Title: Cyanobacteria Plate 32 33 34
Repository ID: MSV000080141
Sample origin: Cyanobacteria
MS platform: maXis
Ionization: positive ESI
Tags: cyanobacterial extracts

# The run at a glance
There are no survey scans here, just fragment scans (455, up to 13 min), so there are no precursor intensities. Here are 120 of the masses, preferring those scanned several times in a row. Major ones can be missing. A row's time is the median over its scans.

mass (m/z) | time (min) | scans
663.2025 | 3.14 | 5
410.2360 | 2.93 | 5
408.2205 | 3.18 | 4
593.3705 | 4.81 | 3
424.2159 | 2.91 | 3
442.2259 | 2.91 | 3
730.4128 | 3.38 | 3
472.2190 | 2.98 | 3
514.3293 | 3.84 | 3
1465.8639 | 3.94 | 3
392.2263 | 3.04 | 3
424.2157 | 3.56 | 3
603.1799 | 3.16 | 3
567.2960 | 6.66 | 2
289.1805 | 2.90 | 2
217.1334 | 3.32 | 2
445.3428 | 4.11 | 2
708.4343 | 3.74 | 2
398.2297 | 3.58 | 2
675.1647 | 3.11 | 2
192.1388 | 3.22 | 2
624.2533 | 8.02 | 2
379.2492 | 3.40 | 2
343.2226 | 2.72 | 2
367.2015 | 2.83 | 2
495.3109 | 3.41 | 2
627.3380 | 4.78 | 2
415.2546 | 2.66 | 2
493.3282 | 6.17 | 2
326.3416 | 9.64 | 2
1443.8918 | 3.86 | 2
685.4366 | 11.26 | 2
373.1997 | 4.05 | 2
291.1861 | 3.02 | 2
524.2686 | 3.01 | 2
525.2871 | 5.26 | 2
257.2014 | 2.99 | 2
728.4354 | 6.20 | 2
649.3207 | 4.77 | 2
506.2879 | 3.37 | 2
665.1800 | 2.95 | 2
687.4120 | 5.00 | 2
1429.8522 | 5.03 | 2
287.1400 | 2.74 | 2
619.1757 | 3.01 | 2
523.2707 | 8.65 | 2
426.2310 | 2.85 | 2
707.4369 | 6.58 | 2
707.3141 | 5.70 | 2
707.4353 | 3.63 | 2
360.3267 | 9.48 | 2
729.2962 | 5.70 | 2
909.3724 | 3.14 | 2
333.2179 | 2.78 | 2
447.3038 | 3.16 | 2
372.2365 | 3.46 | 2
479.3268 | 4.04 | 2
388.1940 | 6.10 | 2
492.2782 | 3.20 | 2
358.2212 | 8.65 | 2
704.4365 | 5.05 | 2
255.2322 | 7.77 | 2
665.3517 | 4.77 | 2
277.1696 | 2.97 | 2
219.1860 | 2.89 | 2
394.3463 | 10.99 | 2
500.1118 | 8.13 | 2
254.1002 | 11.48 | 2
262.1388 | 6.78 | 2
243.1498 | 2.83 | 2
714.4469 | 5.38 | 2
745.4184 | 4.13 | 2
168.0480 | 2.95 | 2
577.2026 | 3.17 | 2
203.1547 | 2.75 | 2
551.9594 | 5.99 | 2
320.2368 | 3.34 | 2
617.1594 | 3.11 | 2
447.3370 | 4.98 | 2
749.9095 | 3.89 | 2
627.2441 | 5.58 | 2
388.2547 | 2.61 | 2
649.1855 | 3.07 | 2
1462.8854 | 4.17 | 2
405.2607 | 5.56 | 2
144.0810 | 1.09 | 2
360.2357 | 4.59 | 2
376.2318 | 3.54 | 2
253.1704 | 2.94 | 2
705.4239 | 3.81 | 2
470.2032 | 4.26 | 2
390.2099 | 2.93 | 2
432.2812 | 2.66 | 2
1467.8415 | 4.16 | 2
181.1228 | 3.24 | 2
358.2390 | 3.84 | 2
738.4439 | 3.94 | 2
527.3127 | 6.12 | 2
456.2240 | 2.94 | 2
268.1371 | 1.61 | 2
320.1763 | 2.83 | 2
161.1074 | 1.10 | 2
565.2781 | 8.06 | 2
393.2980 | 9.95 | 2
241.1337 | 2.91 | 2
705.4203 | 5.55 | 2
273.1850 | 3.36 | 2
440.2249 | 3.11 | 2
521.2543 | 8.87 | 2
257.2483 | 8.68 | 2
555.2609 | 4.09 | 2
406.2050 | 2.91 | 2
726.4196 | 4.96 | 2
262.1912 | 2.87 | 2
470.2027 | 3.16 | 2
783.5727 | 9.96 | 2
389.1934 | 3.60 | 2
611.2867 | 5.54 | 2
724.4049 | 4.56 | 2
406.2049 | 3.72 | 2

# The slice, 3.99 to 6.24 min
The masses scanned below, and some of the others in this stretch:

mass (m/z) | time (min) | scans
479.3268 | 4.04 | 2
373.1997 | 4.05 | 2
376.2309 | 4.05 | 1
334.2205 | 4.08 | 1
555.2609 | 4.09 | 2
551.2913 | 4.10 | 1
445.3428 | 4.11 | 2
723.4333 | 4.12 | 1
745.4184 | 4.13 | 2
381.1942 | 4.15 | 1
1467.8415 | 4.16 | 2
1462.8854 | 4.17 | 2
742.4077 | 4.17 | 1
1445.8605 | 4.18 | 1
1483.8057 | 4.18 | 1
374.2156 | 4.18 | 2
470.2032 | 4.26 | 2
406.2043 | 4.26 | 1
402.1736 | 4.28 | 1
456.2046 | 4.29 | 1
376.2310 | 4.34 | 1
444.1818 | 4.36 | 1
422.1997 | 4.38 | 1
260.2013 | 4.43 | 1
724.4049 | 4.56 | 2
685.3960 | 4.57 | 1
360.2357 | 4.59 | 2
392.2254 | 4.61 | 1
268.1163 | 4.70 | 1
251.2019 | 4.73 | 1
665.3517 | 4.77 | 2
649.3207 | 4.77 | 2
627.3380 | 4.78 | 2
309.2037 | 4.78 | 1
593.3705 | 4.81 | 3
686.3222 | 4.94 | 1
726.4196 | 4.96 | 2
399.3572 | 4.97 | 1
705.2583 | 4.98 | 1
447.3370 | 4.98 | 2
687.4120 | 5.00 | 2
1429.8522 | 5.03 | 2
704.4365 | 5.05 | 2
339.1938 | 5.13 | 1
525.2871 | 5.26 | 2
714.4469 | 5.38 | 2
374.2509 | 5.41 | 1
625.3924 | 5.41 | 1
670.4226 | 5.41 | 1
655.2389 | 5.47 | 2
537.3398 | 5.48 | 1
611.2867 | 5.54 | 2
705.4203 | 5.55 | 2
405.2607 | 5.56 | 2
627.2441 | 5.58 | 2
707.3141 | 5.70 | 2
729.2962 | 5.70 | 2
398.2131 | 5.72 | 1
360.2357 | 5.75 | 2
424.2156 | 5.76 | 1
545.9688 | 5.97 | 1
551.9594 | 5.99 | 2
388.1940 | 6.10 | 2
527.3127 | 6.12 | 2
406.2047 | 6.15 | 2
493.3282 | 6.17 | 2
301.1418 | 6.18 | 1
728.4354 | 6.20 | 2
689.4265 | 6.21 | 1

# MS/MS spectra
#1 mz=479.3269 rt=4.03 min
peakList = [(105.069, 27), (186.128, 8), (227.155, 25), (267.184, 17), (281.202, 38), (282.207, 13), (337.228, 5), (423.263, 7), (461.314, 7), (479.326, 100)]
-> Mass differences fit H2O to 461.314, C4H8 to 423.263. Tentative formulas, best first: C30H43N2O3+, score 0.85. The first would be C30H42N2O3 as [M+H]+. Under C30H43N2O3+: fragments: 461.314 C30H41N2O2+, 423.263 C26H35N2O3+, 337.228 C22H29N2O+, 281.202 C19H25N2+, 267.184 C18H23N2+, 227.155 C15H19N2+, 186.128 C13H16N+, 105.069 C8H9+.

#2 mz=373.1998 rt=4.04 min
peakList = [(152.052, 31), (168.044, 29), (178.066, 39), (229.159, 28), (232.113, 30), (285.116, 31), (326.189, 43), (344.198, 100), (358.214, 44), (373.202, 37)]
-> Not annotated.

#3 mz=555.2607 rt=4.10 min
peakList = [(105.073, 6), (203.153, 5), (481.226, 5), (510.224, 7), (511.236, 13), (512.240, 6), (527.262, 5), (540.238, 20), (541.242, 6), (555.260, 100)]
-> Tentative formulas, best first: C32H35N4O5+, score 0.35.

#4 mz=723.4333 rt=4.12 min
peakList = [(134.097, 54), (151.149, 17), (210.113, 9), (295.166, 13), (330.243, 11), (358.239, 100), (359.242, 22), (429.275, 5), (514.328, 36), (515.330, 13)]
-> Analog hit: Carmabin B | COc1ccc(CC(C(N)=O)N(C)C(=O)C(C)N(C)C(=O)C(C)NC(=O)C(Cc2ccccc2)N(C)C(=O)C(C)CC(C)CCCCC(C)=O)cc1 | [M+H]+ | delta +0.9840 | +O -HN. (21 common, 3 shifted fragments) So [M+H]+ of C40H58N4O8. Likely change: NH replaced by O (such as amide to acid). The scaffold is a hypothesis.
Assigned peaks: 134.097 C9H12N+; 151.149 C11H19+; 210.113 C11H16NO3+; 295.166 C15H23N2O4+; 330.243 C21H32NO2+; 358.239 C22H32NO3+; 429.275 C25H37N2O4+

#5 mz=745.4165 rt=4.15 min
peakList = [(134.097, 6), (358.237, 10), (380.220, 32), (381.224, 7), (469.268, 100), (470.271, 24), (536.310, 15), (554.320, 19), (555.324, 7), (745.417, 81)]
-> Appears at about the same time as scan 4, and together they fit one molecule, C40H58N4O8, as [M+H]+ there and [M+Na]+ here. So this ion is probably C40H58N4NaO8+.
Assigned peaks: 134.097 C9H12N+; 745.417 C40H58N4NaO8+ precursor

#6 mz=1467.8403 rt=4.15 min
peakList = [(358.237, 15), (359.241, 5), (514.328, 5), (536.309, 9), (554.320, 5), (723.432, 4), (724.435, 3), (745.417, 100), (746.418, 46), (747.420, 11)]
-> Appears at about the same time as scan 4, and together they fit one molecule, C40H58N4O8, as [M+H]+ there and [2M+Na]+ here. That would make the ion C80H116N8NaO16+.

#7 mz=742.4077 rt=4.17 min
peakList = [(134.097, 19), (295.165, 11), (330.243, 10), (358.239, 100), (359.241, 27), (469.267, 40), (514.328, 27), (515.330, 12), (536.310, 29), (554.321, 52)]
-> By mass alone: 134.097 C9H12N+.

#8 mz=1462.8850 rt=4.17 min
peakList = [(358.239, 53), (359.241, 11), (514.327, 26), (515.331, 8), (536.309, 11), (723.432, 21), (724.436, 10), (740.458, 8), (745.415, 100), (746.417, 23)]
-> Elutes with scan 4, and the two masses fit one molecule, C40H58N4O8, as [M+H]+ there and [2M+NH4]+ here. That would make the ion C80H120N9O16+.

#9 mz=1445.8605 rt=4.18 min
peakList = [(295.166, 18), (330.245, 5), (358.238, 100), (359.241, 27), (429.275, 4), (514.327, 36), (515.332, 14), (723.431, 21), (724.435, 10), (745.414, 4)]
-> Appears at about the same time as scan 4, and the two masses fit one molecule, C40H58N4O8, as [M+H]+ there and [2M+H]+ here. So this ion is probably C80H117N8O16+.
Assigned peaks: 330.245 C21H32NO2+; 358.238 C22H32NO3+

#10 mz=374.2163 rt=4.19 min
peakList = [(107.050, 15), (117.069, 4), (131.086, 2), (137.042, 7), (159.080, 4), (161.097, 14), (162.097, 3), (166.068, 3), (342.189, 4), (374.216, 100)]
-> Mass differences fit CH4O to 342.189. By mass alone: 131.086 C10H11+, 117.069 C9H9+, 107.050 C7H7O+.

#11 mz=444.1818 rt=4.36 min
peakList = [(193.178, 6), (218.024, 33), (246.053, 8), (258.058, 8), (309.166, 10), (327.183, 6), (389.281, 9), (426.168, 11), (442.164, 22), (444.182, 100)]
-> Tentative formulas, best first: C22H31NNaO5S+, score 0.09.

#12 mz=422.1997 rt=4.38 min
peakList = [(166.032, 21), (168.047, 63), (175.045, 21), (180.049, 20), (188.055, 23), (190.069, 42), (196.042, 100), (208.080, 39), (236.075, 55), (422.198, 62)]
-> Tentative formulas, best first: C22H32NO5S+, score 0.50.

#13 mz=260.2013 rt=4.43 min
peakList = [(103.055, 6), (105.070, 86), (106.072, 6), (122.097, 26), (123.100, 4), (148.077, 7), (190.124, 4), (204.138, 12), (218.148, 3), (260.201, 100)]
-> Ion formula C17H26NO+; adduct and structure open. (p = 1.00).
Assigned peaks: 103.055 C8H7+; 105.070 C8H9+; 122.097 C8H12N+; 148.077 C9H10NO+; 204.138 C13H18NO+ loss of C4H8; 260.201 C17H26NO+ precursor

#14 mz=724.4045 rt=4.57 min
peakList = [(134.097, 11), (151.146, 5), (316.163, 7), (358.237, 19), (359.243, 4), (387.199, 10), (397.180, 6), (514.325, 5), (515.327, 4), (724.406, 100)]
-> By mass alone: 134.097 C9H12N+.

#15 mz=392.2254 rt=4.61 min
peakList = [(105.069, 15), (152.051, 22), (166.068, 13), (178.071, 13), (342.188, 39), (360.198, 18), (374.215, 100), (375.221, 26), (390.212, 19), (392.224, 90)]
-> Ion formula C22H34NO3S+; adduct and structure open. (p = 0.93).
Assigned peaks: 166.068 C9H12NS+; 342.188 C21H28NOS+; 360.198 C21H30NO2S+ loss of CH4O; 374.215 C22H32NO2S+ loss of H2O; 392.224 C22H34NO3S+ precursor

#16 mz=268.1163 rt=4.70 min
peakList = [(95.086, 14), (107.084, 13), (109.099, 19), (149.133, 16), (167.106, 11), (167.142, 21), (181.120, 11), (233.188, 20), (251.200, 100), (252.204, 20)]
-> By mass alone: 95.086 C7H11+.

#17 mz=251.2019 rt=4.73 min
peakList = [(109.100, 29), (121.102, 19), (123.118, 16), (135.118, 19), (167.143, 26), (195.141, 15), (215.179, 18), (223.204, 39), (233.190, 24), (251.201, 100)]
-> Ion formula C16H27O2+; adduct and structure open. (p = 0.98).
Assigned peaks: 109.100 C8H13+; 121.102 C9H13+; 123.118 C9H15+; 135.118 C10H15+; 167.143 C11H19O+ loss of C5H8O; 215.179 C16H23+ loss of 2 H2O; 223.204 C15H27O+ loss of CO; 233.190 C16H25O+ loss of H2O; 251.201 C16H27O2+ precursor

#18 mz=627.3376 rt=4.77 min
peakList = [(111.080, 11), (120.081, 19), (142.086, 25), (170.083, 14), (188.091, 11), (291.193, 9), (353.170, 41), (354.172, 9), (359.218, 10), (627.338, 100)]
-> Likely formula C33H46N4O8 ([M+H]+, ion C33H47N4O8+). (p = 0.82).
Assigned peaks: 111.080 C7H11O+; 120.081 C8H10N+; 142.086 C7H12NO2+; 188.091 C8H14NO4+; 353.170 C17H25N2O6+; 359.218 C17H31N2O6+; 627.338 C33H47N4O8+ precursor

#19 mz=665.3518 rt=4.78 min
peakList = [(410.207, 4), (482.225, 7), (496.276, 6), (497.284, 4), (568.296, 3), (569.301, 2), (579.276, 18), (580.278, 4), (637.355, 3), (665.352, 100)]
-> Mass differences fit CO to 637.355.

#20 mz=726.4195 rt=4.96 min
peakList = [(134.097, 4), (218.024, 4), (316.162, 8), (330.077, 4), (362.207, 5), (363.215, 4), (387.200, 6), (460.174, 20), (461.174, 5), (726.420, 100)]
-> [M+Na]+ of C40H57N5O6; a weak lead is Carmabin A, C#CCCCCC(C)CC(C)C(=O)N(C)C(Cc1ccccc1)C(=O)NC(C)C(=O)N(C)C(C)C(=O)N(C)C(Cc1ccc(OC)cc1)C(N)=O or something close to it. (p = 0.56).
Assigned peaks: 134.097 C9H12N+; 726.420 C40H57N5NaO6+ precursor

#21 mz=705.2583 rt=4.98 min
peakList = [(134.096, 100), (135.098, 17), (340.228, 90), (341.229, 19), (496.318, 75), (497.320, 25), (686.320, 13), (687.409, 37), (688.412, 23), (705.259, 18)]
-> By mass alone: 134.096 C9H12N+.

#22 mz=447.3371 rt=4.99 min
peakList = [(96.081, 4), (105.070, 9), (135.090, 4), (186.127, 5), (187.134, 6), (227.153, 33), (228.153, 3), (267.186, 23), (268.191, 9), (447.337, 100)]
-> By mass alone: 105.070 C8H9+, 96.081 C6H10N+.

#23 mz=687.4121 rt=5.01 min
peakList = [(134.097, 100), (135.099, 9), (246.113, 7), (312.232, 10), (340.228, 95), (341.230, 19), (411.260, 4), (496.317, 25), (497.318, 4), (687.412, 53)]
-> Likely formula C40H54N4O6 ([M+H]+, ion C40H55N4O6+). (p = 0.85). Likely class: Carboxylic acids and derivatives.
Assigned peaks: 134.097 C9H12N+; 246.113 C14H16NO3+; 312.232 C21H30NO+; 340.228 C22H30NO2+; 411.260 C20H35N4O5+; 496.317 C29H42N3O4+; 687.412 C40H55N4O6+ precursor

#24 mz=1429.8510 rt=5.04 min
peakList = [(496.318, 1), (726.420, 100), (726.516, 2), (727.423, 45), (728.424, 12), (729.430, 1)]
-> Appears at about the same time as scan 20, and the two masses fit one molecule, C40H57N5O6, as [M+Na]+ there and [2M+Na]+ here. So this ion is probably C80H114N10NaO12+.

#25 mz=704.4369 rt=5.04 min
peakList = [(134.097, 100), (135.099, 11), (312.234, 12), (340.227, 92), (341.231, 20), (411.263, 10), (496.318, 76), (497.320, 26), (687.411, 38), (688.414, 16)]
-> Comes out with scan 23, and the two masses fit one molecule, C40H54N4O6, as [M+H]+ there and [M+NH4]+ here. So this ion is probably C40H58N5O6+.
Assigned peaks: 134.097 C9H12N+; 312.234 C21H30NO+; 340.227 C22H30NO2+; 411.263 C25H35N2O3+; 687.411 C40H55N4O6+ loss of NH3

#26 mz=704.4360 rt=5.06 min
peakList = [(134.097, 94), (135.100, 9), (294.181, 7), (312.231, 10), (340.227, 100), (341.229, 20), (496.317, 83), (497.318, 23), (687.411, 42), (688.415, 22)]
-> Comes out with scan 23, and together they fit one molecule, C40H54N4O6, as [M+H]+ there and [M+NH4]+ here. That would make the ion C40H58N5O6+.
Assigned peaks: 134.097 C9H12N+; 294.181 C15H24N3O3+; 312.231 C21H30NO+; 340.227 C22H30NO2+; 687.411 C40H55N4O6+ loss of NH3; 688.415 C40H56N4O6+•

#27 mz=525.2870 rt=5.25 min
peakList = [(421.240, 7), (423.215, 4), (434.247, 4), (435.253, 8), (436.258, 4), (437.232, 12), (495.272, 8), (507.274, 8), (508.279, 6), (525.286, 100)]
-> Mass differences fit H2O to 507.274. Tentative formulas, best first: C32H37N4O3+, score 0.17.

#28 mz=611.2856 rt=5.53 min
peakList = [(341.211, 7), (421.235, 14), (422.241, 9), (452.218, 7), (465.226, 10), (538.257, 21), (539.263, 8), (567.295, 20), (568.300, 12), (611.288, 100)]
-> Likely formula C35H38N4O6 ([M+H]+, ion C35H39N4O6+). (p = 0.92). Likely class: Tetrapyrroles and derivatives.
Assigned peaks: 341.211 C22H29O3+; 452.218 C25H30N3O5+; 538.257 C34H36NO5+ loss of CH3N3O; 539.263 C32H35N4O4+ loss of C3H4O2; 567.295 C34H39N4O4+ loss of CO2; 611.288 C35H39N4O6+ precursor

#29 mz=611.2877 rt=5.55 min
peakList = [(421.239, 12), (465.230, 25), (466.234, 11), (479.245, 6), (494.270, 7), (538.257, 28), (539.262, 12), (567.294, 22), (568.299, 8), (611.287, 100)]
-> Likely formula C35H38N4O6 ([M+H]+, ion C35H39N4O6+). (p = 0.94). Likely class: Tetrapyrroles and derivatives.
Assigned peaks: 465.230 C29H29N4O2+; 479.245 C30H31N4O2+; 494.270 C33H36NO3+; 538.257 C34H36NO5+ loss of CH3N3O; 567.294 C34H39N4O4+ loss of CO2; 611.287 C35H39N4O6+ precursor

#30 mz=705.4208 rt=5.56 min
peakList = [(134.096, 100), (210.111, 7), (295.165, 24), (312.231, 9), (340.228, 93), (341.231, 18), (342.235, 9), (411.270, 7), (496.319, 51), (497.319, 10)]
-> Likely formula C40H56N4O7 ([M+H]+, ion C40H57N4O7+). (p = 0.76). Likely class: Carboxylic acids and derivatives.
Assigned peaks: 134.096 C9H12N+; 210.111 C11H16NO3+; 295.165 C15H23N2O4+; 340.228 C22H30NO2+; 411.270 C30H35O+
Ranked candidates for C40H56N4O7 [M+H]+: C#CCCCCC(C)CC(C)C(=O)N(C)C(Cc1ccccc1)C(=O)NC(C)C(=O)N(C)C(C)C(=O)N(C)C(Cc1ccc(OC)cc1)C(=O)O (in silico): 7%; C#CCCCCC(C)CC(C)C(=O)N(C)C(Cc1ccccc1)C(=O)NC(C)C(=O)N(C)C(C)C(=O)N(C)C(Cc1ccc(O)cc1)C(=O)OC (in silico): 5%; not listed: 88%

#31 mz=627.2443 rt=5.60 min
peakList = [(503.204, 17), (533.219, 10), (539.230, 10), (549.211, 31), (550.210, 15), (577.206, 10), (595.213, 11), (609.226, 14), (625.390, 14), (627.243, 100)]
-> Unassigned.

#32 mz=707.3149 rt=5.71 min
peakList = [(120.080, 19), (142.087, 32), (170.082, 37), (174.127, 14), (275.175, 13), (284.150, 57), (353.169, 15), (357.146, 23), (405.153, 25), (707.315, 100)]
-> By mass alone: 170.082 C8H12NO3+, 120.080 C8H10N+. Commonly read as 120.080 (phenylalanine immonium), though other structures fit.

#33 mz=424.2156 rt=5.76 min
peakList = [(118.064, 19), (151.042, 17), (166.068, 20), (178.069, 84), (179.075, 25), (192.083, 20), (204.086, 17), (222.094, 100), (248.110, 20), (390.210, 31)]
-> Tentative formulas, best first: C22H34NO5S+, score 0.57. The first would be C22H33NO5S as [M+H]+. Under C22H34NO5S+: fragment formulas: 248.110 C14H18NOS+, 222.094 C12H16NOS+, 204.086 C8H14NO5+, 192.083 C11H14NS+, 178.069 C10H12NS+, 166.068 C9H12NS+, 151.042 C5H11O3S+, 118.064 C8H8N+.

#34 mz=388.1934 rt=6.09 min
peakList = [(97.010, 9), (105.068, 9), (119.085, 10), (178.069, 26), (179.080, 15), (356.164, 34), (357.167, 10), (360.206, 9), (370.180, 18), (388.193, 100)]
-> Mass differences fit H2O to 370.180. By mass alone: 119.085 C9H11+.

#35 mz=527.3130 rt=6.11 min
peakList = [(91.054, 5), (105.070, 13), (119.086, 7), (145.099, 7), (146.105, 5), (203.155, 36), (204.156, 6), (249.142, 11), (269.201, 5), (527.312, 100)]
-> By mass alone: 119.086 C9H11+, 105.070 C8H9+, 91.054 C7H7+.

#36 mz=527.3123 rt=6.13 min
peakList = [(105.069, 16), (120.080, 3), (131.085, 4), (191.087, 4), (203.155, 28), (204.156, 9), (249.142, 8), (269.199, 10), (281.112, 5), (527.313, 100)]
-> By mass alone: 131.085 C10H11+.

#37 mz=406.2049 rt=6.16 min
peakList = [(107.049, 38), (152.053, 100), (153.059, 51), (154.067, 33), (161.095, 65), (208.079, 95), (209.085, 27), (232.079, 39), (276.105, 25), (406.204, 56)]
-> No confident match or formula.

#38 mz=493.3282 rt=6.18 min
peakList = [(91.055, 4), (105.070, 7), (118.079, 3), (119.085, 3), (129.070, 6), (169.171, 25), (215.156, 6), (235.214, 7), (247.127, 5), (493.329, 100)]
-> By mass alone: 129.070 C10H9+, 105.070 C8H9+, 91.055 C7H7+. Commonly read as 91.055 (benzyl or tropylium), though other structures fit.

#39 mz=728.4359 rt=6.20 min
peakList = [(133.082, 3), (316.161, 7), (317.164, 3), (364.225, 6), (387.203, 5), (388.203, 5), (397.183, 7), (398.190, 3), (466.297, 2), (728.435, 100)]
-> Unknown.

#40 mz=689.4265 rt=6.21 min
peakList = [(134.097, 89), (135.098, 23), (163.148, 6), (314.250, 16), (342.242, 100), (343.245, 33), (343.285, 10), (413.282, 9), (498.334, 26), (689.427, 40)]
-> By mass alone: 163.148 C12H19+, 134.097 C9H12N+.

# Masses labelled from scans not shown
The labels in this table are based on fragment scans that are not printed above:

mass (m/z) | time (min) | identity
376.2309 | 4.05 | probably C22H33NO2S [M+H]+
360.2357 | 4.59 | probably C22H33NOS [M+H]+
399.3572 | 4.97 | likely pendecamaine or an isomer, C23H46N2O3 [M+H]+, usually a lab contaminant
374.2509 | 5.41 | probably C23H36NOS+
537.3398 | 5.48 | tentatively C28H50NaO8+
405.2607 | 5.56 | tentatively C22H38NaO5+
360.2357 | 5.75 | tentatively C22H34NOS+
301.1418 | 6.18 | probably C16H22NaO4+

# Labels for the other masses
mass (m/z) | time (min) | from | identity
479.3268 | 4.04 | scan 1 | unknown
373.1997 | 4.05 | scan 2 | unknown
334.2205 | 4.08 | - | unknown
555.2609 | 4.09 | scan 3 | unknown
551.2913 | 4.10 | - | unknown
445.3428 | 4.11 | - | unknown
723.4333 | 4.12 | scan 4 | probably C40H58N4O8 [M+H]+
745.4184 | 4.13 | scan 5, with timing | probably [M+Na]+ of the molecule that gives 723.4333 (C40H58N4O8)
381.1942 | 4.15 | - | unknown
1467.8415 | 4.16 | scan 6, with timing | probably [2M+Na]+ of the molecule that gives 723.4333 (C40H58N4O8)
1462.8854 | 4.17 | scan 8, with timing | probably [2M+NH4]+ of the molecule that gives 723.4333 (C40H58N4O8)
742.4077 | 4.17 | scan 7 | unknown
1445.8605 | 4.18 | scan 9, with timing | probably [2M+H]+ of the molecule that gives 723.4333 (C40H58N4O8)
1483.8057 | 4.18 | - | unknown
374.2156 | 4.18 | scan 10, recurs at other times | unknown (perhaps background, or a peak's tail)
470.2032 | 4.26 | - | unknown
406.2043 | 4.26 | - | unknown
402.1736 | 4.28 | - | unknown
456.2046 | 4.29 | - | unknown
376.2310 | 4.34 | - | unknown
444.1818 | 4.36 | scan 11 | unknown
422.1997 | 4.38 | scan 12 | unknown
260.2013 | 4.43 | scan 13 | C17H26NO+
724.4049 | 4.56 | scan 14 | unknown
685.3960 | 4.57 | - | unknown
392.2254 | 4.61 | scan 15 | C22H34NO3S+
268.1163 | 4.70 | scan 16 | unknown
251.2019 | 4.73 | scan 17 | C16H27O2+
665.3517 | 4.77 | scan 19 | unknown
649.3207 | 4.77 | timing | probably [M+Na]+ of the molecule that gives 627.3380 (C33H46N4O8)
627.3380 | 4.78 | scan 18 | probably C33H46N4O8 [M+H]+
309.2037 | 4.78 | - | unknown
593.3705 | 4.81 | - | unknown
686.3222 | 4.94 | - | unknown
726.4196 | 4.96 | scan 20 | tentatively Carmabin A or an isomer, C40H57N5O6 [M+Na]+
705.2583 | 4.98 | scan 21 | unknown
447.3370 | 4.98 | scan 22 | unknown
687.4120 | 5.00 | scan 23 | probably C40H54N4O6 [M+H]+
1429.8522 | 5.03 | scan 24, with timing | probably [2M+Na]+ of the molecule that gives 726.4196 (tentatively Carmabin A or an isomer)
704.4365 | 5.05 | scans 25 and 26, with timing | probably [M+NH4]+ of the molecule that gives 687.4120 (C40H54N4O6)
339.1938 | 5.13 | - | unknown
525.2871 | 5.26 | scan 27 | unknown
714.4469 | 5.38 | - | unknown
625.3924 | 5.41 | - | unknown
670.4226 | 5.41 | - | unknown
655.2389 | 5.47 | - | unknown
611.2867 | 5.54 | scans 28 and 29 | probably C35H38N4O6 [M+H]+
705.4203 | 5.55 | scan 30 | probably C40H56N4O7 [M+H]+
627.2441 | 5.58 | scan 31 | unknown
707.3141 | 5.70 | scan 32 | unknown
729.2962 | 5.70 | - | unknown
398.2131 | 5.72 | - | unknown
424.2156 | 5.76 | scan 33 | unknown
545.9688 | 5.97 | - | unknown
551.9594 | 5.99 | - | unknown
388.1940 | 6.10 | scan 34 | unknown
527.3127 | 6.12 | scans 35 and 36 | unknown
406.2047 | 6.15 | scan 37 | unknown
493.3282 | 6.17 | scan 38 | unknown
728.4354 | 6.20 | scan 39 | unknown
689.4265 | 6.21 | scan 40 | unknown

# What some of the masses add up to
- At 4.12 min, 5 masses probably come from one molecule, C40H58N4O8: 723.4333 [M+H]+, 745.4184 [M+Na]+, 1445.8605 [2M+H]+, 1467.8415 [2M+Na]+ and 1462.8854 [2M+NH4]+.
- At 4.78 min, 2 masses probably come from one molecule, C33H46N4O8: 627.3380 [M+H]+ and 649.3207 [M+Na]+.
- At 4.96 min, 2 masses probably come from one molecule, tentatively Carmabin A or an isomer (C40H57N5O6): 726.4196 [M+Na]+ and 1429.8522 [2M+Na]+.
- At 5.00 min, 2 masses probably come from one molecule, C40H54N4O6: 687.4120 [M+H]+ and 704.4365 [M+NH4]+.